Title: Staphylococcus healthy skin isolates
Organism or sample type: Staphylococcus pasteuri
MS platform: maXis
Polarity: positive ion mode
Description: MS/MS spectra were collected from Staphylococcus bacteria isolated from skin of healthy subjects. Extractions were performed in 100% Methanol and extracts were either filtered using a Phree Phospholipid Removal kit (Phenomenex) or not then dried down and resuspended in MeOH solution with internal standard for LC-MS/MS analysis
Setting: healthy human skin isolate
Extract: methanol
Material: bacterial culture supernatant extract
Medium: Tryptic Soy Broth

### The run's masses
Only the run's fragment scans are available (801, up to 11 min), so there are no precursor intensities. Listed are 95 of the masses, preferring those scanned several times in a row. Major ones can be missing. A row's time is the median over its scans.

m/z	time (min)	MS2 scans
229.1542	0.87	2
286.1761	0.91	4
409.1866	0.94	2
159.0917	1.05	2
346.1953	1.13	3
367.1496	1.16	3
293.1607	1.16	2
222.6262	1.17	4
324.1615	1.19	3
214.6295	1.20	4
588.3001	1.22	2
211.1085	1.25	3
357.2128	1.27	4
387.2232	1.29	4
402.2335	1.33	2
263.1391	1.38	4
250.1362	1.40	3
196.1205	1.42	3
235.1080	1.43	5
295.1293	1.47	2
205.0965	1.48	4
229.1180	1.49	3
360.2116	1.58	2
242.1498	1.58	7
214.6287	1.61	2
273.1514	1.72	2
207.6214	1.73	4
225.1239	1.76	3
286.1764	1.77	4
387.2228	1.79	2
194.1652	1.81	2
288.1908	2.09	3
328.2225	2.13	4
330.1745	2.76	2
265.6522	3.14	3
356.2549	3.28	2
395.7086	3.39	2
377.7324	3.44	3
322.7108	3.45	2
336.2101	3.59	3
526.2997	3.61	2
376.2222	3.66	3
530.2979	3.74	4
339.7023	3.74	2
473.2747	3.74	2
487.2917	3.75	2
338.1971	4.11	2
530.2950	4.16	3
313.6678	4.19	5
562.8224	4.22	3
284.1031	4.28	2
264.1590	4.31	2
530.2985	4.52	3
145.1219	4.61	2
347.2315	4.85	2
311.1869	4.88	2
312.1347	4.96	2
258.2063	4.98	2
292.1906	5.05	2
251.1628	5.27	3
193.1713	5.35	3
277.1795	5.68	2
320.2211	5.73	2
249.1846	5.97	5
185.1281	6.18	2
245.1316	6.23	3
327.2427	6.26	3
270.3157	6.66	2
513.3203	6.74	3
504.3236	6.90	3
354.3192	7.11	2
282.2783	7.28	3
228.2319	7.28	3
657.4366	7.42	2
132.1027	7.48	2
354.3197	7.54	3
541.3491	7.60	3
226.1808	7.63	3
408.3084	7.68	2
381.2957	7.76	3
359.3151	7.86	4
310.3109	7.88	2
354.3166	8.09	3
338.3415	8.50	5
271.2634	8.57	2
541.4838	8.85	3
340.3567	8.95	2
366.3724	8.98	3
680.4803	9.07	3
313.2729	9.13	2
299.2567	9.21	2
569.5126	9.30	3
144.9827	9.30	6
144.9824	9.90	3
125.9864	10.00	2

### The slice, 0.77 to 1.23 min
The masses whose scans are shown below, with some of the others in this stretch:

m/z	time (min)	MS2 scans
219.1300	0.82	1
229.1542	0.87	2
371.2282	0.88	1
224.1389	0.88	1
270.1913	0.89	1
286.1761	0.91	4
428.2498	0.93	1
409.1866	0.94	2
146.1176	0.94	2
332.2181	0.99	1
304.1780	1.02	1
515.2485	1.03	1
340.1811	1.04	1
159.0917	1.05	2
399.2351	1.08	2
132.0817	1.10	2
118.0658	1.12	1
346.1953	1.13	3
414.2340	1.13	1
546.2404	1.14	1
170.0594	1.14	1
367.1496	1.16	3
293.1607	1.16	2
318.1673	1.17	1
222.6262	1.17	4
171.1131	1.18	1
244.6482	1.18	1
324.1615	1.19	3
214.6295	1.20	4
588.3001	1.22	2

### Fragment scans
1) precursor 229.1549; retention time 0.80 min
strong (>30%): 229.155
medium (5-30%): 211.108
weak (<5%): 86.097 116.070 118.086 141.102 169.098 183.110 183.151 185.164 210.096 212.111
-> C11H21N2O3+; most likely C11H20N2O3 as [M+H]+. No structure assigned.

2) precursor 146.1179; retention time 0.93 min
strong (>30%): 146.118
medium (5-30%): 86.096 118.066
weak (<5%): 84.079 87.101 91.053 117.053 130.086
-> Ion formula C7H16NO2+; adduct and structure open.

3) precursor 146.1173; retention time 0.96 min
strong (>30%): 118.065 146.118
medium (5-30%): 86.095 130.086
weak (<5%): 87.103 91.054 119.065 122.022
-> Ion formula C7H16NO2+; adduct and structure open.

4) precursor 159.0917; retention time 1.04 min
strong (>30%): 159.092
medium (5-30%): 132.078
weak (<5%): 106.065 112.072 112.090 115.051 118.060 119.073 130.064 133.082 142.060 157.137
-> Ion formula C10H11N2+; adduct and structure open. A better scan would help confirm this.

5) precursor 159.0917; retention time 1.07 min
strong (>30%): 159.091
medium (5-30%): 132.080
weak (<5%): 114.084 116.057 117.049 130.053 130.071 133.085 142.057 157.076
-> C10H11N2+; most likely C10H10N2 as [M+H]+. No structure assigned.
Peak assignments:
  132.080: C9H10N+
  159.091: C10H11N2+ precursor
Chance of each structure for C10H10N2 [M+H]+:
  5,6,7,8-tetrahydroisoquinoline-5-carbonitrile, N#CC1CCCc2cnccc21 (0.14)
  6-methyl-5,7-dihydrocyclopenta[b]pyridine-6-carbonitrile, CC1(C#N)Cc2cccnc2C1 (0.04)
  2,4-dimethylcyclohexa-1,5-diene-1,3-dicarbonitrile, CC1=C(C#N)C=CC(C)C1C#N (0.03)
  other (0.79)

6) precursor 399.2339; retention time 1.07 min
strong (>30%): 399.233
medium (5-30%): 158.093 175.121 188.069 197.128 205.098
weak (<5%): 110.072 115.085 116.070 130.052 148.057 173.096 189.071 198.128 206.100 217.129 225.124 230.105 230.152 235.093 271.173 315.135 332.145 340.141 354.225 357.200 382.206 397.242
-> Best ion formula, uncertain: C17H31N6O5+.
Peak assignments:
  110.072: C5H8N3+
  115.085: C5H11N2O+
  116.070: C5H10NO2+
  158.093: C6H12N3O2+
  173.096: C12H13O+
  175.121: C11H15N2+
  197.128: C10H17N2O2+
  198.128: C14H16N+
  205.098: C11H13N2O2+
  217.129: C8H17N4O3+
  225.124: C11H17N2O3+
  235.093: C13H15O4+
  382.206: C17H28N5O5+
  399.233: C17H31N6O5+ precursor
Chance of each structure for C17H30N6O5 [M+H]+:
  CC(C)CC(NC(=O)C1CCC(=O)N1)C(=O)NC(CCCN=C(N)N)C(=O)O (0.18)
  Pyroglutamylisoleucylarginine, CCC(C)C(NC(=O)C1CCC(=O)N1)C(=O)NC(CCCN=C(N)N)C(=O)O (0.04)
  other (0.78)

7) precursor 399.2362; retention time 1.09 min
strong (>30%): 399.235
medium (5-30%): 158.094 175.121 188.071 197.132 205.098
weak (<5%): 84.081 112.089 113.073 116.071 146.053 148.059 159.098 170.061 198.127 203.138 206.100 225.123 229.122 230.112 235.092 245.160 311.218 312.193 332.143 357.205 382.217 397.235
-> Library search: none. Formula: undetermined. Small ions: 116.071 C5H10NO2+, 84.081 C5H10N+.

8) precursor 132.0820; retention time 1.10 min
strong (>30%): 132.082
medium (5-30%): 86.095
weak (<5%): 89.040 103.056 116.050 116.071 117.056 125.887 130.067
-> Ion formula C9H10N+; adduct and structure open. A better scan would help confirm this.

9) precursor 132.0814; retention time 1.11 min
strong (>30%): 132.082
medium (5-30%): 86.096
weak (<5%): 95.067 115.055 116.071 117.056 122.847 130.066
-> Ion formula C9H10N+; adduct and structure open. A better scan would help confirm this.

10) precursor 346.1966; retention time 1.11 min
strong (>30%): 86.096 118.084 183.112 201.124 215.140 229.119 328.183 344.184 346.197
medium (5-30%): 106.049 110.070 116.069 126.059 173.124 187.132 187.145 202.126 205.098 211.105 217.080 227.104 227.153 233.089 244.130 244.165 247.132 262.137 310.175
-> [M+H]+ of C15H27N3O6; a weak lead is Glu-Val-Val, CC(C)C(NC(=O)C(NC(=O)C(N)CCC(=O)O)C(C)C)C(=O)O or something close to it.
Peak assignments:
  86.096: C5H12N+
  106.049: C3H8NO3+
  110.070: C5H8N3+
  116.069: C5H10NO2+
  183.112: C9H15N2O2+
  187.132: C10H19O3+
  187.145: C9H19N2O2+
  201.124: C9H17N2O3+
  215.140: C10H19N2O3+
  217.080: C8H13N2O5+
  229.119: C10H17N2O4+
  244.130: C10H18N3O4+
  244.165: C11H22N3O3+
  262.137: C10H20N3O5+
  310.175: C15H24N3O4+
  328.183: C15H26N3O5+
  346.197: C15H28N3O6+ precursor
Chance of each structure for C15H27N3O6 [M+H]+:
  Glu-Val-Val, CC(C)C(NC(=O)C(NC(=O)C(N)CCC(=O)O)C(C)C)C(=O)O (0.36)
  other (0.64)

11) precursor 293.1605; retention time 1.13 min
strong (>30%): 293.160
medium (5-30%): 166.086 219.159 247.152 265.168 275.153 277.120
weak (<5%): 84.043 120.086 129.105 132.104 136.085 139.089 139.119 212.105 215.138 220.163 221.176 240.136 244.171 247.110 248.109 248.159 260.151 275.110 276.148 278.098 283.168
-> Best ion formula, uncertain: C14H21N4O3+.
Peak assignments:
  136.085: C7H10N3+
  166.086: C9H12NO2+
  215.138: C10H19N2O3+
  219.159: C12H19N4+
  221.176: C12H21N4+
  240.136: C11H18N3O3+
  247.110: C13H15N2O3+
  247.152: C13H19N4O+
  265.168: C13H21N4O2+
  275.153: C14H19N4O2+
  293.160: C14H21N4O3+ precursor

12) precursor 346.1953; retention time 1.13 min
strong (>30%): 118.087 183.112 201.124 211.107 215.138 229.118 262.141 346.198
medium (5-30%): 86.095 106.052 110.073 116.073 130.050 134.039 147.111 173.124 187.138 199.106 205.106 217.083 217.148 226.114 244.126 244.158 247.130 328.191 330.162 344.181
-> [M+H]+ of C15H27N3O6; a weak lead is Glu-Val-Val, CC(C)C(NC(=O)C(NC(=O)C(N)CCC(=O)O)C(C)C)C(=O)O or something close to it.
Peak assignments:
  86.095: C5H12N+
  118.087: C5H12NO2+
  130.050: C5H8NO3+
  183.112: C9H15N2O2+
  199.106: C9H15N2O3+
  201.124: C9H17N2O3+
  205.106: C9H17O5+
  211.107: C10H15N2O3+
  215.138: C10H19N2O3+
  217.083: C8H13N2O5+
  229.118: C10H17N2O4+
  244.126: C10H18N3O4+
  247.130: C10H19N2O5+
  330.162: C14H24N3O6+
  346.198: C15H28N3O6+ precursor
Chance of each structure for C15H27N3O6 [M+H]+:
  Glu-Val-Val, CC(C)C(NC(=O)C(NC(=O)C(N)CCC(=O)O)C(C)C)C(=O)O (0.36)
  other (0.64)

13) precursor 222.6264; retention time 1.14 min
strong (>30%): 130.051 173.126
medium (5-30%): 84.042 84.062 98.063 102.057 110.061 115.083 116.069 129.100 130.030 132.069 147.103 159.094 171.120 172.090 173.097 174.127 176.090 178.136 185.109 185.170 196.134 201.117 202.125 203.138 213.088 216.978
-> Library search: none. Formula: undetermined.

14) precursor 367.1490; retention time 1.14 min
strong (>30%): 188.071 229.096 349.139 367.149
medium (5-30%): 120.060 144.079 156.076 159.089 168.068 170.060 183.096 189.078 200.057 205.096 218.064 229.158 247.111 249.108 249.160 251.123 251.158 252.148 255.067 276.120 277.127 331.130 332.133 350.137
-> Best ion formula, uncertain: C17H23N2O7+.
Peak assignments:
  144.079: C10H10N+
  170.060: C11H8NO+
  183.096: C5H15N2O5+
  188.071: C11H10NO2+
  200.057: C8H10NO5+
  205.096: C11H13N2O2+
  218.064: C8H12NO6+
  229.096: C13H13N2O2+
  229.158: C16H21O+
  249.108: C9H17N2O6+
  249.160: C14H21N2O2+
  251.123: C9H19N2O6+
  255.067: C15H11O4+
  331.130: C17H19N2O5+
  349.139: C17H21N2O6+
  367.149: C17H23N2O7+ precursor

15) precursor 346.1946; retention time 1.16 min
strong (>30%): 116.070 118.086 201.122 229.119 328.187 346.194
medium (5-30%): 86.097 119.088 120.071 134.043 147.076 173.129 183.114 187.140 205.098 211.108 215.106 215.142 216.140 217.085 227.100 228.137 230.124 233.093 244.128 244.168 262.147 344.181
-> [M+H]+ of C15H27N3O6; a weak lead is Glu-Val-Val, CC(C)C(NC(=O)C(NC(=O)C(N)CCC(=O)O)C(C)C)C(=O)O or something close to it.
Peak assignments:
  86.097: C5H12N+
  116.070: C5H10NO2+
  118.086: C5H12NO2+
  147.076: C5H11N2O3+
  173.129: C8H17N2O2+
  183.114: C9H15N2O2+
  201.122: C9H17N2O3+
  211.108: C10H15N2O3+
  215.106: C14H15O2+
  216.140: C14H18NO+
  217.085: C13H13O3+
  229.119: C10H17N2O4+
  233.093: C12H13N2O3+
  244.128: C10H18N3O4+
  244.168: C11H22N3O3+
  328.187: C15H26N3O5+
  346.194: C15H28N3O6+ precursor
Chance of each structure for C15H27N3O6 [M+H]+:
  Glu-Val-Val, CC(C)C(NC(=O)C(NC(=O)C(N)CCC(=O)O)C(C)C)C(=O)O (0.36)
  other (0.64)

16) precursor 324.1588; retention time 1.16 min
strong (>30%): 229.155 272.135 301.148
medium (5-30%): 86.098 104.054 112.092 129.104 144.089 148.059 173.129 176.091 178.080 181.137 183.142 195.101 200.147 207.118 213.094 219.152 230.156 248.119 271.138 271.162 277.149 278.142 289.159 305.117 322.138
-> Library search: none. Formula: undetermined. Neutral losses: C2H8NO4P to 183.142. Small ions: 129.104 C6H13N2O+, 86.098 C5H12N+.

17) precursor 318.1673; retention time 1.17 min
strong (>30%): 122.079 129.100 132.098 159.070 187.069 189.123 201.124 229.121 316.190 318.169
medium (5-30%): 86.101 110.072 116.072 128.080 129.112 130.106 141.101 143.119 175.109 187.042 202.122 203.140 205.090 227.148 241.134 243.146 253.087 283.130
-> Best ion formula, uncertain: C13H24N3O6+. A better scan would help confirm this.
Peak assignments:
  110.072: C5H8N3+
  116.072: C5H10NO2+
  128.080: C5H10N3O+
  141.101: C7H13N2O+
  143.119: C7H15N2O+
  175.109: C7H15N2O3+
  187.069: C7H11N2O4+
  189.123: C8H17N2O3+
  201.124: C9H17N2O3+
  203.140: C9H19N2O3+
  283.130: C13H19N2O5+
  318.169: C13H24N3O6+ precursor
Chance of each structure for C13H23N3O6 [M+H]+:
  Glu-Gly-Ile, CCC(C)C(NC(=O)CNC(=O)C(N)CCC(=O)O)C(=O)O (0.09)
  Glu-Gly-Leu, CC(C)CC(NC(=O)CNC(=O)C(N)CCC(=O)O)C(=O)O (0.03)
  other (0.88)

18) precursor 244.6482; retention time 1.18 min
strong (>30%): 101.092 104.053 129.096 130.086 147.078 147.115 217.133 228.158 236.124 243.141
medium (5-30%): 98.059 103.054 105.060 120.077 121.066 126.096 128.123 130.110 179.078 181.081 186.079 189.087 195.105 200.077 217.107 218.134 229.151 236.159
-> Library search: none. Formula: undetermined.

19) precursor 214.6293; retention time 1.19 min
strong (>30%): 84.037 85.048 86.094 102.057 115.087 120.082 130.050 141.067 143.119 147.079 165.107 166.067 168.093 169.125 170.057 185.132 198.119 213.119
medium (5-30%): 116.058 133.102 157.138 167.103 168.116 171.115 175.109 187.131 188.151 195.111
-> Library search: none. Formula: undetermined.

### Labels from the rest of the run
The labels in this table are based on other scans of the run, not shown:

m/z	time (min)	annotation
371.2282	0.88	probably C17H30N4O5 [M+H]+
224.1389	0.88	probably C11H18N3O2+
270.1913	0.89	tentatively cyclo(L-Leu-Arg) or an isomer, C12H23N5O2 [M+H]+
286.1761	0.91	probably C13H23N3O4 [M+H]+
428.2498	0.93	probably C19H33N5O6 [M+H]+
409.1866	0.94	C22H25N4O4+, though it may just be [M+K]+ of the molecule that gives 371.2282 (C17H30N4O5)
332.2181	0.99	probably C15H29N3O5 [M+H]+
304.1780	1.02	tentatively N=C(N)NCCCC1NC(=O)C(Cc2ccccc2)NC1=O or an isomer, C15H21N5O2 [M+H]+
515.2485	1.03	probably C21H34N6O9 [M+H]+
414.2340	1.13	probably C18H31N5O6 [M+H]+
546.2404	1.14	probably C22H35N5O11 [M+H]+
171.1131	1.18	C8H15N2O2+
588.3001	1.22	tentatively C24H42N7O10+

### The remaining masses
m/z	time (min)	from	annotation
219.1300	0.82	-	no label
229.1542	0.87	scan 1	probably C11H20N2O3 [M+H]+
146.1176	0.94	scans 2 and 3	probably C7H16NO2+
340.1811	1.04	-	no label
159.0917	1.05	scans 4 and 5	probably C10H10N2 [M+H]+
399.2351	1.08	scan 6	tentatively C17H31N6O5+
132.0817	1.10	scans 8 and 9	probably C9H10N+
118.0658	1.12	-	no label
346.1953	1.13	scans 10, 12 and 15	tentatively Glu-Val-Val or an isomer, C15H27N3O6 [M+H]+
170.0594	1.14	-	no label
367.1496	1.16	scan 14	tentatively C17H23N2O7+
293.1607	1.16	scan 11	tentatively C14H21N4O3+
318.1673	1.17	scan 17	tentatively C13H24N3O6+
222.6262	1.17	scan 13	no label
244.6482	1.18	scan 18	no label
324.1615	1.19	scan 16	no label
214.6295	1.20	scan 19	no label